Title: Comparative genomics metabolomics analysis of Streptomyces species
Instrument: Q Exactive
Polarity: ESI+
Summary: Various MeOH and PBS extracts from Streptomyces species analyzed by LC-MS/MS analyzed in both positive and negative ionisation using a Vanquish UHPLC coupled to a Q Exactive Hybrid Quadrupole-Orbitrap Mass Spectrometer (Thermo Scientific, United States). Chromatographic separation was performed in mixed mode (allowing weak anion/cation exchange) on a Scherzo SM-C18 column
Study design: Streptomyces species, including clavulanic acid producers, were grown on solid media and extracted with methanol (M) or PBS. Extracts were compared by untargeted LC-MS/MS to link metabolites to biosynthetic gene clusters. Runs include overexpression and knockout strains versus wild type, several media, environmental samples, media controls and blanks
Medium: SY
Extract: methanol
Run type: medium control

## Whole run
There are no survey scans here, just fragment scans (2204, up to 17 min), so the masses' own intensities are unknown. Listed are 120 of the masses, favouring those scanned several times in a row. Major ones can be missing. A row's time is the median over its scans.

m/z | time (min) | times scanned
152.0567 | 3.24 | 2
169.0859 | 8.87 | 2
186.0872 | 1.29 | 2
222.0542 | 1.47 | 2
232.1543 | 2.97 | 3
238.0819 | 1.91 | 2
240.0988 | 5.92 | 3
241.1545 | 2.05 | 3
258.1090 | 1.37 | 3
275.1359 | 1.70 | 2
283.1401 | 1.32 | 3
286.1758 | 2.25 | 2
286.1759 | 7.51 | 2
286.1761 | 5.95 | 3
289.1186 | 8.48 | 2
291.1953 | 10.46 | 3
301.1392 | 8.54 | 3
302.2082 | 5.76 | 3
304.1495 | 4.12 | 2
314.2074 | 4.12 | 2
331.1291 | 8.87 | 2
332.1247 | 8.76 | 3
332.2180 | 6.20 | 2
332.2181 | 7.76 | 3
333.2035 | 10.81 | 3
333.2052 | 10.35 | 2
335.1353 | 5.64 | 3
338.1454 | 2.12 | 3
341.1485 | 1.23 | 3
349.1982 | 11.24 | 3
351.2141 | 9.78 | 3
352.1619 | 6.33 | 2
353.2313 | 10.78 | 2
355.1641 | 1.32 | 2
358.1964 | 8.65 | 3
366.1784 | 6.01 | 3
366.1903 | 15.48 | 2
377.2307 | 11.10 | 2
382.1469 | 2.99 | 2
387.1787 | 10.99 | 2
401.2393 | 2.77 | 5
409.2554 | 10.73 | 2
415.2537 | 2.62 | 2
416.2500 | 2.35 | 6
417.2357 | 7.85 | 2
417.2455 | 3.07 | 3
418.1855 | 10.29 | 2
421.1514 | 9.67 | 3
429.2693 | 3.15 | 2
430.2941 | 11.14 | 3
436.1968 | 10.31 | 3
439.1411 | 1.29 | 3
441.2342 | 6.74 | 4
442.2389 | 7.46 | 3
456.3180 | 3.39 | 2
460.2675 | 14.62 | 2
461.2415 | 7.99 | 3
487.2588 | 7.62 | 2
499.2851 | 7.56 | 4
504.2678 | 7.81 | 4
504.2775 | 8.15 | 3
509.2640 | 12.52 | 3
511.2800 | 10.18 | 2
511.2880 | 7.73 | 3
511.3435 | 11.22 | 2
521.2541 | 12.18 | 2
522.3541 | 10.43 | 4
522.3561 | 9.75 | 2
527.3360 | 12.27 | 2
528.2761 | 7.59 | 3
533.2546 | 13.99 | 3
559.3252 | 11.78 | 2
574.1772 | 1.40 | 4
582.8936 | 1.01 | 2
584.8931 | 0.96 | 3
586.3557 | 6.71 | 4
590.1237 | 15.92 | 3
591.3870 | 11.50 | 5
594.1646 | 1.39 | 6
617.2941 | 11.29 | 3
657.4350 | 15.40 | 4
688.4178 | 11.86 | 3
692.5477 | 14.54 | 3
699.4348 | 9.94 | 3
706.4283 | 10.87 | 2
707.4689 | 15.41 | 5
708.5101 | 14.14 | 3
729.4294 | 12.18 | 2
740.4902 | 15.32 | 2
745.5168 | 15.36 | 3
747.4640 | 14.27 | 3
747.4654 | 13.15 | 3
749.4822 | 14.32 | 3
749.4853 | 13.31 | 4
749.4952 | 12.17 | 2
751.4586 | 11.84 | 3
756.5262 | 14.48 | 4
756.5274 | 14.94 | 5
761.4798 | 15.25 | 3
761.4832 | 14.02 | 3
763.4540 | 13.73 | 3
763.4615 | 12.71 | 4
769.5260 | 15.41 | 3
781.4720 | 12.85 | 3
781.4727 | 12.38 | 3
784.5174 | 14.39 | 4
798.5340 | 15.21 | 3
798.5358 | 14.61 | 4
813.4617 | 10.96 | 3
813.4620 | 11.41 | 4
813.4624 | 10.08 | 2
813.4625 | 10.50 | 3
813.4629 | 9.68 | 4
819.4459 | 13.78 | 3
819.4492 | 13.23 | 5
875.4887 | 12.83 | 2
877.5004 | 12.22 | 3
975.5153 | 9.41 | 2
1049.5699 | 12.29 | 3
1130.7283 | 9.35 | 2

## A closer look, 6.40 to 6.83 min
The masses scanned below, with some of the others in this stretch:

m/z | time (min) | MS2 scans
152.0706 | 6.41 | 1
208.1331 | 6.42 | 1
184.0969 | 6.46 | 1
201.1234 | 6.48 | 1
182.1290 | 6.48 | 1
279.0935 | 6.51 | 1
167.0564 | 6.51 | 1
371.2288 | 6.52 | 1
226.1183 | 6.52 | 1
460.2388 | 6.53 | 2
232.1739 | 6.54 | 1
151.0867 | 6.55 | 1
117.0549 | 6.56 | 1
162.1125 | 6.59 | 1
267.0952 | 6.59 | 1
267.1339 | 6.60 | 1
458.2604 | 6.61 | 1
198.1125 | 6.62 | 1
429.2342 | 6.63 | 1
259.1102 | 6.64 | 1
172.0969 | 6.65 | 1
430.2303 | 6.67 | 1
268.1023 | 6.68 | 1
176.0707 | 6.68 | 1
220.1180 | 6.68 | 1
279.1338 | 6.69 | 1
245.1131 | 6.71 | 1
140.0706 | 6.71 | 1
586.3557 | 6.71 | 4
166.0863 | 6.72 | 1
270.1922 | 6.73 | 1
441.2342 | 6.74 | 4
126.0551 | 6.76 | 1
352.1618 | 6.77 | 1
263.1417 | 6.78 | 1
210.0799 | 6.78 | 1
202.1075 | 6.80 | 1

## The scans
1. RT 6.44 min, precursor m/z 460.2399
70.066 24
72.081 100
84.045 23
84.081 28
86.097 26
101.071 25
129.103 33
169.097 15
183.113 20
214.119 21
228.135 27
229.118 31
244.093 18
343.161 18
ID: Tentative composition C19H34N5O8+.
Structure candidates for C19H33N5O8 [M+H]+, most likely first: CC(C)CC(NC(=O)C(CC(N)=O)NC(=O)C(N)C(C)C)C(=O)NC(CC(=O)O)C(=O)O (14%) | something else (86%)
Peak assignments: 343.161 C14H23N4O6+ (loss of C5H11NO2) | 244.093 C9H14N3O5+ | 229.118 C10H17N2O4+ | 228.135 C10H18N3O3+ | 214.119 C9H16N3O3+ | 183.113 C9H15N2O2+ | 169.097 C8H13N2O2+ | 129.103 C6H13N2O+ | 101.071 C4H9N2O+ | 86.097 C5H12N+ | 84.081 C5H10N+ | 84.045 C4H6NO+ | 72.081 C4H10N+ | 70.066 C4H8N+

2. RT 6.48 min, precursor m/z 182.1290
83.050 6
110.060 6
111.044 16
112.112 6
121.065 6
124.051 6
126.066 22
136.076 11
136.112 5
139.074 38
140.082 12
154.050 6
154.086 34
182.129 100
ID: C9H16N3O+; most likely C9H15N3O as [M+H]+. No structure assigned.
Peak assignments: 182.129 C9H16N3O+ precursor | 140.082 C6H10N3O+ (loss of C3H6) | 139.074 C6H9N3O+• | 136.076 C8H10NO+ (loss of CH6N2) | 126.066 C5H8N3O+ (loss of C4H8) | 124.051 C5H6N3O+ (loss of C4H10) | 121.065 C8H9O+ (loss of CH7N3) | 112.112 C7H14N+ (loss of C2H2N2O) | 110.060 C6H8NO+ (loss of C3H8N2) | 83.050 C5H7O+ (loss of C4H9N3)

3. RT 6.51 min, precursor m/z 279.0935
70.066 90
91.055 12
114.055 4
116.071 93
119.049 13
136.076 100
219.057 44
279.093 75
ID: Candidate ion formulas, none certain: C8H15N4O7+, score 0.40. Low-mass fragments fit 136.076 C8H10NO+, 116.071 C5H10NO2+, 70.066 C4H8N+. Often a marker: 136.076 (tyrosine immonium), 70.066 (proline immonium); isomers are possible.

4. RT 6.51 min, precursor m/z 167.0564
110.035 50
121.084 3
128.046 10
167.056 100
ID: C6H7N4O2+; most likely C6H6N4O2 as [M+H]+. No structure assigned. Class: Imidazopyrimidines.
Structure candidates for C6H6N4O2 [M+H]+, most likely first: 1-Methylxanthine, Cn1c(=O)[nH]c2nc[nH]c2c1=O (46%) | 3-imino-5-methylpyrrolo[3,4-c]pyrazole-4,6-diol, Cn1c(O)c2c(c1O)C(=N)N=N2 (7%) | 2-methoxy-1,7-dihydropurin-6-one, COc1nc2nc[nH]c2c(=O)[nH]1 (4%) | something else (43%)
Peak assignments: 167.056 C6H7N4O2+ precursor | 128.046 C4H6N3O2+ (loss of C2HN) | 110.035 C4H4N3O+ (loss of C2H3NO)

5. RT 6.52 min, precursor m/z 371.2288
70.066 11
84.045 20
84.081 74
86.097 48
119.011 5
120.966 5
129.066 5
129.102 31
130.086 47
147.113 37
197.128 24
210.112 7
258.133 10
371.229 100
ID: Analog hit: PyroGlu-Pro-Lys | NCCCCC(NC(=O)C1CCCN1C(=O)C1CCC(=O)N1)C(=O)O | [M+H]+ | delta +16.0313 | +CH4. Formula C17H30N4O5, [M+H]+. The formula is firmer than the structure.
Peak assignments: 371.229 C17H31N4O5+ precursor | 197.128 C10H17N2O2+ (loss of C7H14N2O3) | 147.113 C6H15N2O2+ | 130.086 C6H12NO2+ | 129.102 C6H13N2O+ | 86.097 C5H12N+ | 84.081 C5H10N+ | 84.045 C4H6NO+ | 70.066 C4H8N+

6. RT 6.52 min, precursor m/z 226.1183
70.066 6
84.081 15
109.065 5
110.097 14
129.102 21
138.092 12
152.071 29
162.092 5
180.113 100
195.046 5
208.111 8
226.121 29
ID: C10H16N3O3+; most likely C10H15N3O3 as [M+H]+. No structure assigned.
Peak assignments: 226.121 C10H16N3O3+ precursor | 180.113 C9H14N3O+ (loss of CH2O2) | 152.071 C8H10NO2+ (loss of C2H6N2O) | 138.092 C8H12NO+ (loss of C2H4N2O2) | 129.102 C6H13N2O+ (loss of C4H3NO2) | 110.097 C7H12N+ (loss of C3H4N2O3) | 109.065 C7H9O+ (loss of C3H7N3O2) | 84.081 C5H10N+ (loss of C5H6N2O3) | 70.066 C4H8N+ (loss of C6H8N2O3)

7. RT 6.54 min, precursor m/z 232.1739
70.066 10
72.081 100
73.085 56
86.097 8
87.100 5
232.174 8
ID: C11H23N2O3+; most likely C11H22N2O3 as [M+H]+. No structure assigned. Class: Carboxylic acids and derivatives. What was isolated is the M+1 isotope of that ion.

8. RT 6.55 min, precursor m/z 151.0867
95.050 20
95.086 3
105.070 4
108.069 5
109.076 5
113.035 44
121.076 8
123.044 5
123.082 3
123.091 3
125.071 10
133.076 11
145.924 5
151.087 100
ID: The ion is C8H11N2O+.
Peak assignments: 151.087 C8H11N2O+ precursor | 133.076 C8H9N2+ (loss of H2O) | 125.071 C6H9N2O+ (loss of C2H2) | 123.091 C7H11N2+ (loss of CO) | 121.076 C7H9N2+ (loss of CH2O) | 109.076 C6H9N2+ (loss of C2H2O) | 108.069 C6H8N2+• | 95.086 C7H11+ (loss of CN2O) | 95.050 C6H7O+ (loss of C2H4N2)

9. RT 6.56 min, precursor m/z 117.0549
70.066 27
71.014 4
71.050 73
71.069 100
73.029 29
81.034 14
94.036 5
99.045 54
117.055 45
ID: Losses from the precursor: H2O to 99.045, 2 H2O to 81.034, CH2O2 to 71.050. Low-mass fragments fit 99.045 C5H7O2+, 73.029 C3H5O2+, 71.050 C4H7O+.

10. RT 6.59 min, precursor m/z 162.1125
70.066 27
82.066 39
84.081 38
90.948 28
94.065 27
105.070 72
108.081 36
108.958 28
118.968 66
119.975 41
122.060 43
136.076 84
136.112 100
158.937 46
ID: Tentative composition C7H16NO3+. Some main peaks are unassigned, so the spectrum may be mixed.

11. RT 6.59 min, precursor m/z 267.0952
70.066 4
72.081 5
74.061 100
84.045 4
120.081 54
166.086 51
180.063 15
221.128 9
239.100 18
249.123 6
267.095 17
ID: C10H16N2NaO5+; most likely C10H16N2O5 as [M+Na]+. No structure assigned. Class: Carboxylic acids and derivatives. Another ion of the same compound would help confirm this.
Peak assignments: 267.095 C10H16N2NaO5+ precursor | 239.100 C9H16N2NaO4+ (loss of CO) | 180.063 C7H11NNaO3+ (loss of C3H5NO2) | 166.086 C9H12NO2+ (loss of CH4NNaO3) | 120.081 C8H10N+ (loss of C2H6NNaO5) | 84.045 C4H6NO+ (loss of C6H10NNaO4) | 74.061 C3H8NO+ (loss of C7H8NNaO4) | 72.081 C4H10N+ (loss of C6H6NNaO5) | 70.066 C4H8N+ (loss of C6H8NNaO5)

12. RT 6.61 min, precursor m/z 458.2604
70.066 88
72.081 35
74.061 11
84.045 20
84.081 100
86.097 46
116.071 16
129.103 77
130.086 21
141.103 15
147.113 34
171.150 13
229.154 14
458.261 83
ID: C20H36N5O7+; most likely C20H35N5O7 as [M+H]+. No structure assigned.
Peak assignments: 458.261 C20H36N5O7+ precursor | 229.154 C11H21N2O3+ | 171.150 C9H19N2O+ | 147.113 C6H15N2O2+ | 141.103 C7H13N2O+ | 130.086 C6H12NO2+ | 129.103 C6H13N2O+ | 116.071 C5H10NO2+ | 86.097 C5H12N+ | 84.081 C5H10N+ | 84.045 C4H6NO+ | 74.061 C3H8NO+ | 72.081 C4H10N+ | 70.066 C4H8N+

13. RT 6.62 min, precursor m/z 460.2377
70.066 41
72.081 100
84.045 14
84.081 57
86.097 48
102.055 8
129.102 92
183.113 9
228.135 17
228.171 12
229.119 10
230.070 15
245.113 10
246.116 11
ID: Tentative composition C19H34N5O8+. A better scan would help confirm this.
Peak assignments: 246.116 C17H14N2+• | 245.113 C10H17N2O5+ | 230.070 C12H10N2O3+• | 229.119 C10H17N2O4+ | 228.171 C11H22N3O2+ | 228.135 C10H18N3O3+ | 183.113 C9H15N2O2+ | 129.102 C6H13N2O+ | 102.055 C4H8NO2+ | 86.097 C5H12N+ | 84.081 C5H10N+ | 84.045 C4H6NO+ | 72.081 C4H10N+ | 70.066 C4H8N+

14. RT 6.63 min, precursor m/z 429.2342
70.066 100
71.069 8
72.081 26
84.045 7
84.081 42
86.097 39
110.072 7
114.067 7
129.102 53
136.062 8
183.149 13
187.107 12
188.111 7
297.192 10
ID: Tentative composition C19H33N4O7+. This spectrum alone may not be enough to confirm it.
Peak assignments: 187.107 C8H15N2O3+ | 183.149 C10H19N2O+ | 129.102 C6H13N2O+ | 114.067 C4H8N3O+ | 110.072 C5H8N3+ | 86.097 C5H12N+ | 84.081 C5H10N+ | 84.045 C4H6NO+ | 72.081 C4H10N+ | 70.066 C4H8N+

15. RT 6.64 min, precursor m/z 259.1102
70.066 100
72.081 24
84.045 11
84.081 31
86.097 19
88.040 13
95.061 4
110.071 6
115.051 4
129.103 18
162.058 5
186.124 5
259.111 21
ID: Tentative composition C11H19N2O3S+. A better scan would help confirm this.
Structure candidates for C11H18N2O3S [M+H]+, most likely first: C=CCSCC(NC(=O)C1CCCN1)C(=O)O (in silico) (10%) | something else (90%)
Peak assignments: 259.111 C11H19N2O3S+ precursor | 162.058 C6H12NO2S+ (loss of C5H7NO) | 129.103 C6H13N2O+ (loss of C5H6O2S) | 115.051 C4H7N2O2+ (loss of C7H12OS) | 95.061 C5H7N2+ (loss of C6H12O3S) | 88.040 C3H6NO2+ (loss of C8H13NOS) | 86.097 C5H12N+ (loss of C6H7NO3S) | 84.081 C5H10N+ (loss of C6H9NO3S) | 84.045 C4H6NO+ (loss of C7H13NO2S) | 72.081 C4H10N+ (loss of C7H9NO3S) | 70.066 C4H8N+ (loss of C7H11NO3S)

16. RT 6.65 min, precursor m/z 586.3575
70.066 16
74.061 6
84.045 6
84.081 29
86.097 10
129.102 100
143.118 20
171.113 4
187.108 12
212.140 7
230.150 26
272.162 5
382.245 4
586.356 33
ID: Low-mass fragments fit 143.118 C7H15N2O+, 129.102 C6H13N2O+, 86.097 C5H12N+, 84.081 C5H10N+, 70.066 C4H8N+. Often a marker: 84.081 (lysine or pipecolate immonium), 70.066 (proline immonium); isomers are possible.

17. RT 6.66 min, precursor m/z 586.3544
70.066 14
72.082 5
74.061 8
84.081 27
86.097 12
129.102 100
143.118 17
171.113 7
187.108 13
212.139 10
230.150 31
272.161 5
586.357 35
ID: Low-mass fragments fit 171.113 C8H15N2O2+, 143.118 C7H15N2O+, 129.102 C6H13N2O+, 86.097 C5H12N+, 84.081 C5H10N+, 74.061 C3H8NO+. Often a marker: 84.081 (lysine or pipecolate immonium); isomers are possible.

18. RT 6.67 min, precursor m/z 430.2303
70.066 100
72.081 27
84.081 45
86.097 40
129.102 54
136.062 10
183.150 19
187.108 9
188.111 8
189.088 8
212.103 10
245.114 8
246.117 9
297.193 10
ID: Low-mass fragments fit 136.062 C5H6N5+, 129.102 C6H13N2O+, 86.097 C5H12N+, 84.081 C5H10N+, 72.081 C4H10N+, 70.066 C4H8N+. Often a marker: 86.097 (leucine or isoleucine immonium), 84.081 (lysine or pipecolate immonium), 70.066 (proline immonium); isomers are possible.

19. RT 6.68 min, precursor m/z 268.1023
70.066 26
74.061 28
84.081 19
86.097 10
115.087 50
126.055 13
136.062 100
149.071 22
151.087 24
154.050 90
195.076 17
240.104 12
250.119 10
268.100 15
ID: Low-mass fragments fit 136.062 C5H6N5+, 126.055 C6H8NO2+, 115.087 C5H11N2O+, 86.097 C5H12N+, 84.081 C5H10N+, 74.061 C3H8NO+, 70.066 C4H8N+. Often a marker: 136.062 (protonated adenine), 84.081 (lysine or pipecolate immonium), 70.066 (proline immonium); isomers are possible.

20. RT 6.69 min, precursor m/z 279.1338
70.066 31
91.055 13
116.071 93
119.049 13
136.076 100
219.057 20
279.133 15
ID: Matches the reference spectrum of tyrosyl-proline. Formula C14H18N2O4, ion [M+H]+, structure NC(Cc1ccc(O)cc1)C(=O)N1CCCC1C(=O)O. Isomers are not excluded. Class: Carboxylic acids and derivatives.
Peak assignments: 279.133 C14H19N2O4+ precursor | 136.076 C8H10NO+ tyrosine immonium | 119.049 C8H7O+ (loss of C6H12N2O3) | 116.071 C5H10NO2+ (piece *N1CCCC1C(=O)O) | 91.055 C7H7+ benzyl/tropylium | 70.066 C4H8N+ pyrrolinium (proline/pyrrolidine immonium)

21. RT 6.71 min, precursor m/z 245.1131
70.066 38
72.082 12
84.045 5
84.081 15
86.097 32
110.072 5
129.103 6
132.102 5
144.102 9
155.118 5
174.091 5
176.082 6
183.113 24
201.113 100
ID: C10H17N2O5+; most likely C10H16N2O5 as [M+H]+. No structure assigned. Class: Carboxylic acids and derivatives.
Peak assignments: 183.113 C9H15N2O2+ (loss of CH2O3) | 155.118 C8H15N2O+ (loss of C2H2O4) | 144.102 C7H14NO2+ (loss of C3H3NO3) | 132.102 C6H14NO2+ (loss of C4H3NO3) | 129.103 C6H13N2O+ (loss of C4H4O4) | 86.097 C5H12N+ (loss of C5H5NO5) | 84.081 C5H10N+ (loss of C5H7NO5) | 84.045 C4H6NO+ (loss of C6H11NO4) | 72.082 C4H10N+ (loss of C6H7NO5) | 70.066 C4H8N+ (loss of C6H9NO5)

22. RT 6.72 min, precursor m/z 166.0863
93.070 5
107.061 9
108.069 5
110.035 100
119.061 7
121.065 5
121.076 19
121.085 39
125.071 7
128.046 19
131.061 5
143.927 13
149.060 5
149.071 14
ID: The ion is C9H12NO2+. Some main peaks are unassigned, so the spectrum may be mixed.

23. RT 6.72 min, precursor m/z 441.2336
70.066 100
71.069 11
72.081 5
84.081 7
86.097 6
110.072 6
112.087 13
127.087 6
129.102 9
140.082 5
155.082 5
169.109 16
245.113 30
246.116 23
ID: C20H33N4O7+; most likely C20H32N4O7 as [M+H]+. No structure assigned.
Peak assignments: 246.116 C17H14N2+• | 245.113 C10H17N2O5+ (loss of C10H16N2O2) | 169.109 C7H13N4O+ | 155.082 C7H11N2O2+ | 140.082 C6H10N3O+ | 129.102 C6H13N2O+ | 127.087 C6H11N2O+ | 112.087 C5H10N3+ | 110.072 C5H8N3+ | 86.097 C5H12N+ | 84.081 C5H10N+ | 72.081 C4H10N+ | 70.066 C4H8N+

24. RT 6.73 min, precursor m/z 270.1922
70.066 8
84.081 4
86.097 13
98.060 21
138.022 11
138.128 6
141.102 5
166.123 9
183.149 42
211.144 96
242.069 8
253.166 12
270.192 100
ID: C12H24N5O2+; most likely C12H23N5O2 as [M+H]+. No structure assigned. Class: Carboxylic acids and derivatives.
Structure candidates for C12H23N5O2 [M+H]+, most likely first: cyclo(L-Leu-Arg), CC(C)CC1NC(=O)C(CCCNC(=N)N)NC1=O (44%) | CCC(C)C1NC(=O)C(CCCNC(=N)N)NC1=O (in silico) (7%) | something else (49%)
Peak assignments: 270.192 C12H24N5O2+ precursor | 253.166 C12H21N4O2+ (loss of NH3) | 211.144 C11H19N2O2+ (loss of CH5N3) | 183.149 C10H19N2O+ (loss of C2H5N3O) | 166.123 C10H16NO+ (loss of C2H8N4O) | 141.102 C7H13N2O+ (loss of C5H11N3O) | 138.128 C9H16N+ (loss of C3H8N4O2) | 98.060 C5H8NO+ (loss of C7H16N4O) | 86.097 C5H12N+ (loss of C7H12N4O2) | 84.081 C5H10N+ (loss of C7H14N4O2) | 70.066 C4H8N+

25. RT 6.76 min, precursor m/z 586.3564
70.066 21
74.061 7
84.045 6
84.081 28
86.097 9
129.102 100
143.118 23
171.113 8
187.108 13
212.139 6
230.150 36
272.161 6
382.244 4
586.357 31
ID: Low-mass fragments fit 171.113 C8H15N2O2+, 143.118 C7H15N2O+, 129.102 C6H13N2O+, 86.097 C5H12N+, 84.081 C5H10N+, 84.045 C4H6NO+, 74.061 C3H8NO+, 70.066 C4H8N+. Often a marker: 84.081 (lysine or pipecolate immonium), 70.066 (proline immonium); isomers are possible.

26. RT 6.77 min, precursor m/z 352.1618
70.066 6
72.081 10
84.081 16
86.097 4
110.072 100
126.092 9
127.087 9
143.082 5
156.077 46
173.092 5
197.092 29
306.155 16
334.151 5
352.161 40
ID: Tentative composition C15H22N5O5+.
Peak assignments: 352.161 C15H22N5O5+ precursor | 334.151 C15H20N5O4+ (loss of H2O) | 306.155 C14H20N5O3+ (loss of CH2O2) | 197.092 C9H13N2O3+ (loss of C6H9N3O2) | 173.092 C7H13N2O3+ (loss of C8H9N3O2) | 156.077 C6H10N3O2+ (loss of C9H12N2O3) | 143.082 C6H11N2O2+ | 127.087 C6H11N2O+ | 126.092 C7H12NO+ | 110.072 C5H8N3+ | 86.097 C5H12N+ | 84.081 C5H10N+ | 72.081 C4H10N+ | 70.066 C4H8N+

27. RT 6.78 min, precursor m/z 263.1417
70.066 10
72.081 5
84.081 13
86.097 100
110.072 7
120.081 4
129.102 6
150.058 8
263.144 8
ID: [M+H]+ of C11H22N2O3S; probably Leu-met, CSCCC(NC(=O)C(N)CC(C)C)C(=O)O or a near isomer. Class: Carboxylic acids and derivatives.
Structure candidates for C11H22N2O3S [M+H]+, most likely first: Leu-met, CSCCC(NC(=O)C(N)CC(C)C)C(=O)O (19%) | H-Ile-Met-OH, CCC(C)C(N)C(=O)NC(CCSC)C(=O)O (10%) | something else (71%)
Peak assignments: 263.144 C11H23N2O3S+ precursor | 150.058 C5H12NO2S+ (loss of C6H11NO) | 129.102 C6H13N2O+ (loss of C5H10O2S) | 120.081 C8H10N+ | 86.097 C5H12N+ (loss of C6H11NO3S) | 84.081 C5H10N+ (loss of C6H13NO3S) | 72.081 C4H10N+ (loss of C7H13NO3S) | 70.066 C4H8N+ (loss of C7H15NO3S)

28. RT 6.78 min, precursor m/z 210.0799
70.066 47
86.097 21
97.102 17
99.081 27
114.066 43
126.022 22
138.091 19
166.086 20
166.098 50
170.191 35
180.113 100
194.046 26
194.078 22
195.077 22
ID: Tentative composition C7H16NO4S+. A better scan would help confirm this. Some main peaks are unassigned, so the spectrum may be mixed.

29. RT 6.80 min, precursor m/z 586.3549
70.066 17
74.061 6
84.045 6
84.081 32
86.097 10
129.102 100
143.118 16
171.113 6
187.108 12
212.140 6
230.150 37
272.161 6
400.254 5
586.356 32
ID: Low-mass fragments fit 171.113 C8H15N2O2+, 143.118 C7H15N2O+, 129.102 C6H13N2O+, 86.097 C5H12N+, 84.081 C5H10N+, 84.045 C4H6NO+, 70.066 C4H8N+. Often a marker: 84.081 (lysine or pipecolate immonium), 70.066 (proline immonium); isomers are possible.

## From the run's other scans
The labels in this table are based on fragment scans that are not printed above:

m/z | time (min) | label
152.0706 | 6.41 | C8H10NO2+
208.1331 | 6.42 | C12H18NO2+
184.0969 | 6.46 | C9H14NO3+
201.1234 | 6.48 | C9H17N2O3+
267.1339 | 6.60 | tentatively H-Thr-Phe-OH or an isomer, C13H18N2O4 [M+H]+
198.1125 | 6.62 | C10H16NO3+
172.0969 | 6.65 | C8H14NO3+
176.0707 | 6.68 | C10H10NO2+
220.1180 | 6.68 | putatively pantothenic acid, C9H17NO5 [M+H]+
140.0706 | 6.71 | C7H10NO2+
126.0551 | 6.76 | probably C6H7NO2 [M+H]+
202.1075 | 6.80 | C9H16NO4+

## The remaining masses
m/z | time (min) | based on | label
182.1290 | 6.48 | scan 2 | probably C9H15N3O [M+H]+
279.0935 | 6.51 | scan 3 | unlabelled
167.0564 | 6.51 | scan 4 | probably C6H6N4O2 [M+H]+
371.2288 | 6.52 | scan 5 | probably C17H30N4O5 [M+H]+
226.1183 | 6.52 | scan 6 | probably C10H15N3O3 [M+H]+
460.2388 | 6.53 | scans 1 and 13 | tentatively C19H34N5O8+
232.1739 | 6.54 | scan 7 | perhaps an isotope peak of C11H23N2O3+
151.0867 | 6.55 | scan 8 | C8H11N2O+
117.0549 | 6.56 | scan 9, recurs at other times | unlabelled (perhaps background, or a peak's tail)
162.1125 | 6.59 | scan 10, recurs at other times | tentatively C7H16NO3+ (the spectrum may be mixed) (perhaps background, or a peak's tail)
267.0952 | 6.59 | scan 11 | probably C10H16N2O5 [M+Na]+
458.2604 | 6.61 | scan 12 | probably C20H35N5O7 [M+H]+
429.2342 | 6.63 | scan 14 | tentatively C19H33N4O7+
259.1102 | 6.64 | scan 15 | tentatively C11H19N2O3S+
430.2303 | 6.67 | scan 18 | unlabelled
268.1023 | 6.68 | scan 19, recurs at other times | unlabelled (perhaps background, or a peak's tail)
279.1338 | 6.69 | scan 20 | putatively tyrosyl-proline, C14H18N2O4 [M+H]+
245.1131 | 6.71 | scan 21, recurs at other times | probably C10H16N2O5 [M+H]+ (perhaps background, or a peak's tail)
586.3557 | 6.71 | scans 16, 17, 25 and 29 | unlabelled
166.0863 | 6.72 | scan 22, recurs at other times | probably C9H12NO2+ (the spectrum may be mixed) (perhaps background, or a peak's tail)
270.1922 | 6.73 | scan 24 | probably C12H23N5O2 [M+H]+
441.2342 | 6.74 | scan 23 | probably C20H32N4O7 [M+H]+
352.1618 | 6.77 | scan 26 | tentatively C15H22N5O5+
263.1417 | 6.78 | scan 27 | likely Leu-met or an isomer, C11H22N2O3S [M+H]+
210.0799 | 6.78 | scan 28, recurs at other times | tentatively C7H16NO4S+ (the spectrum may be mixed) (perhaps background, or a peak's tail)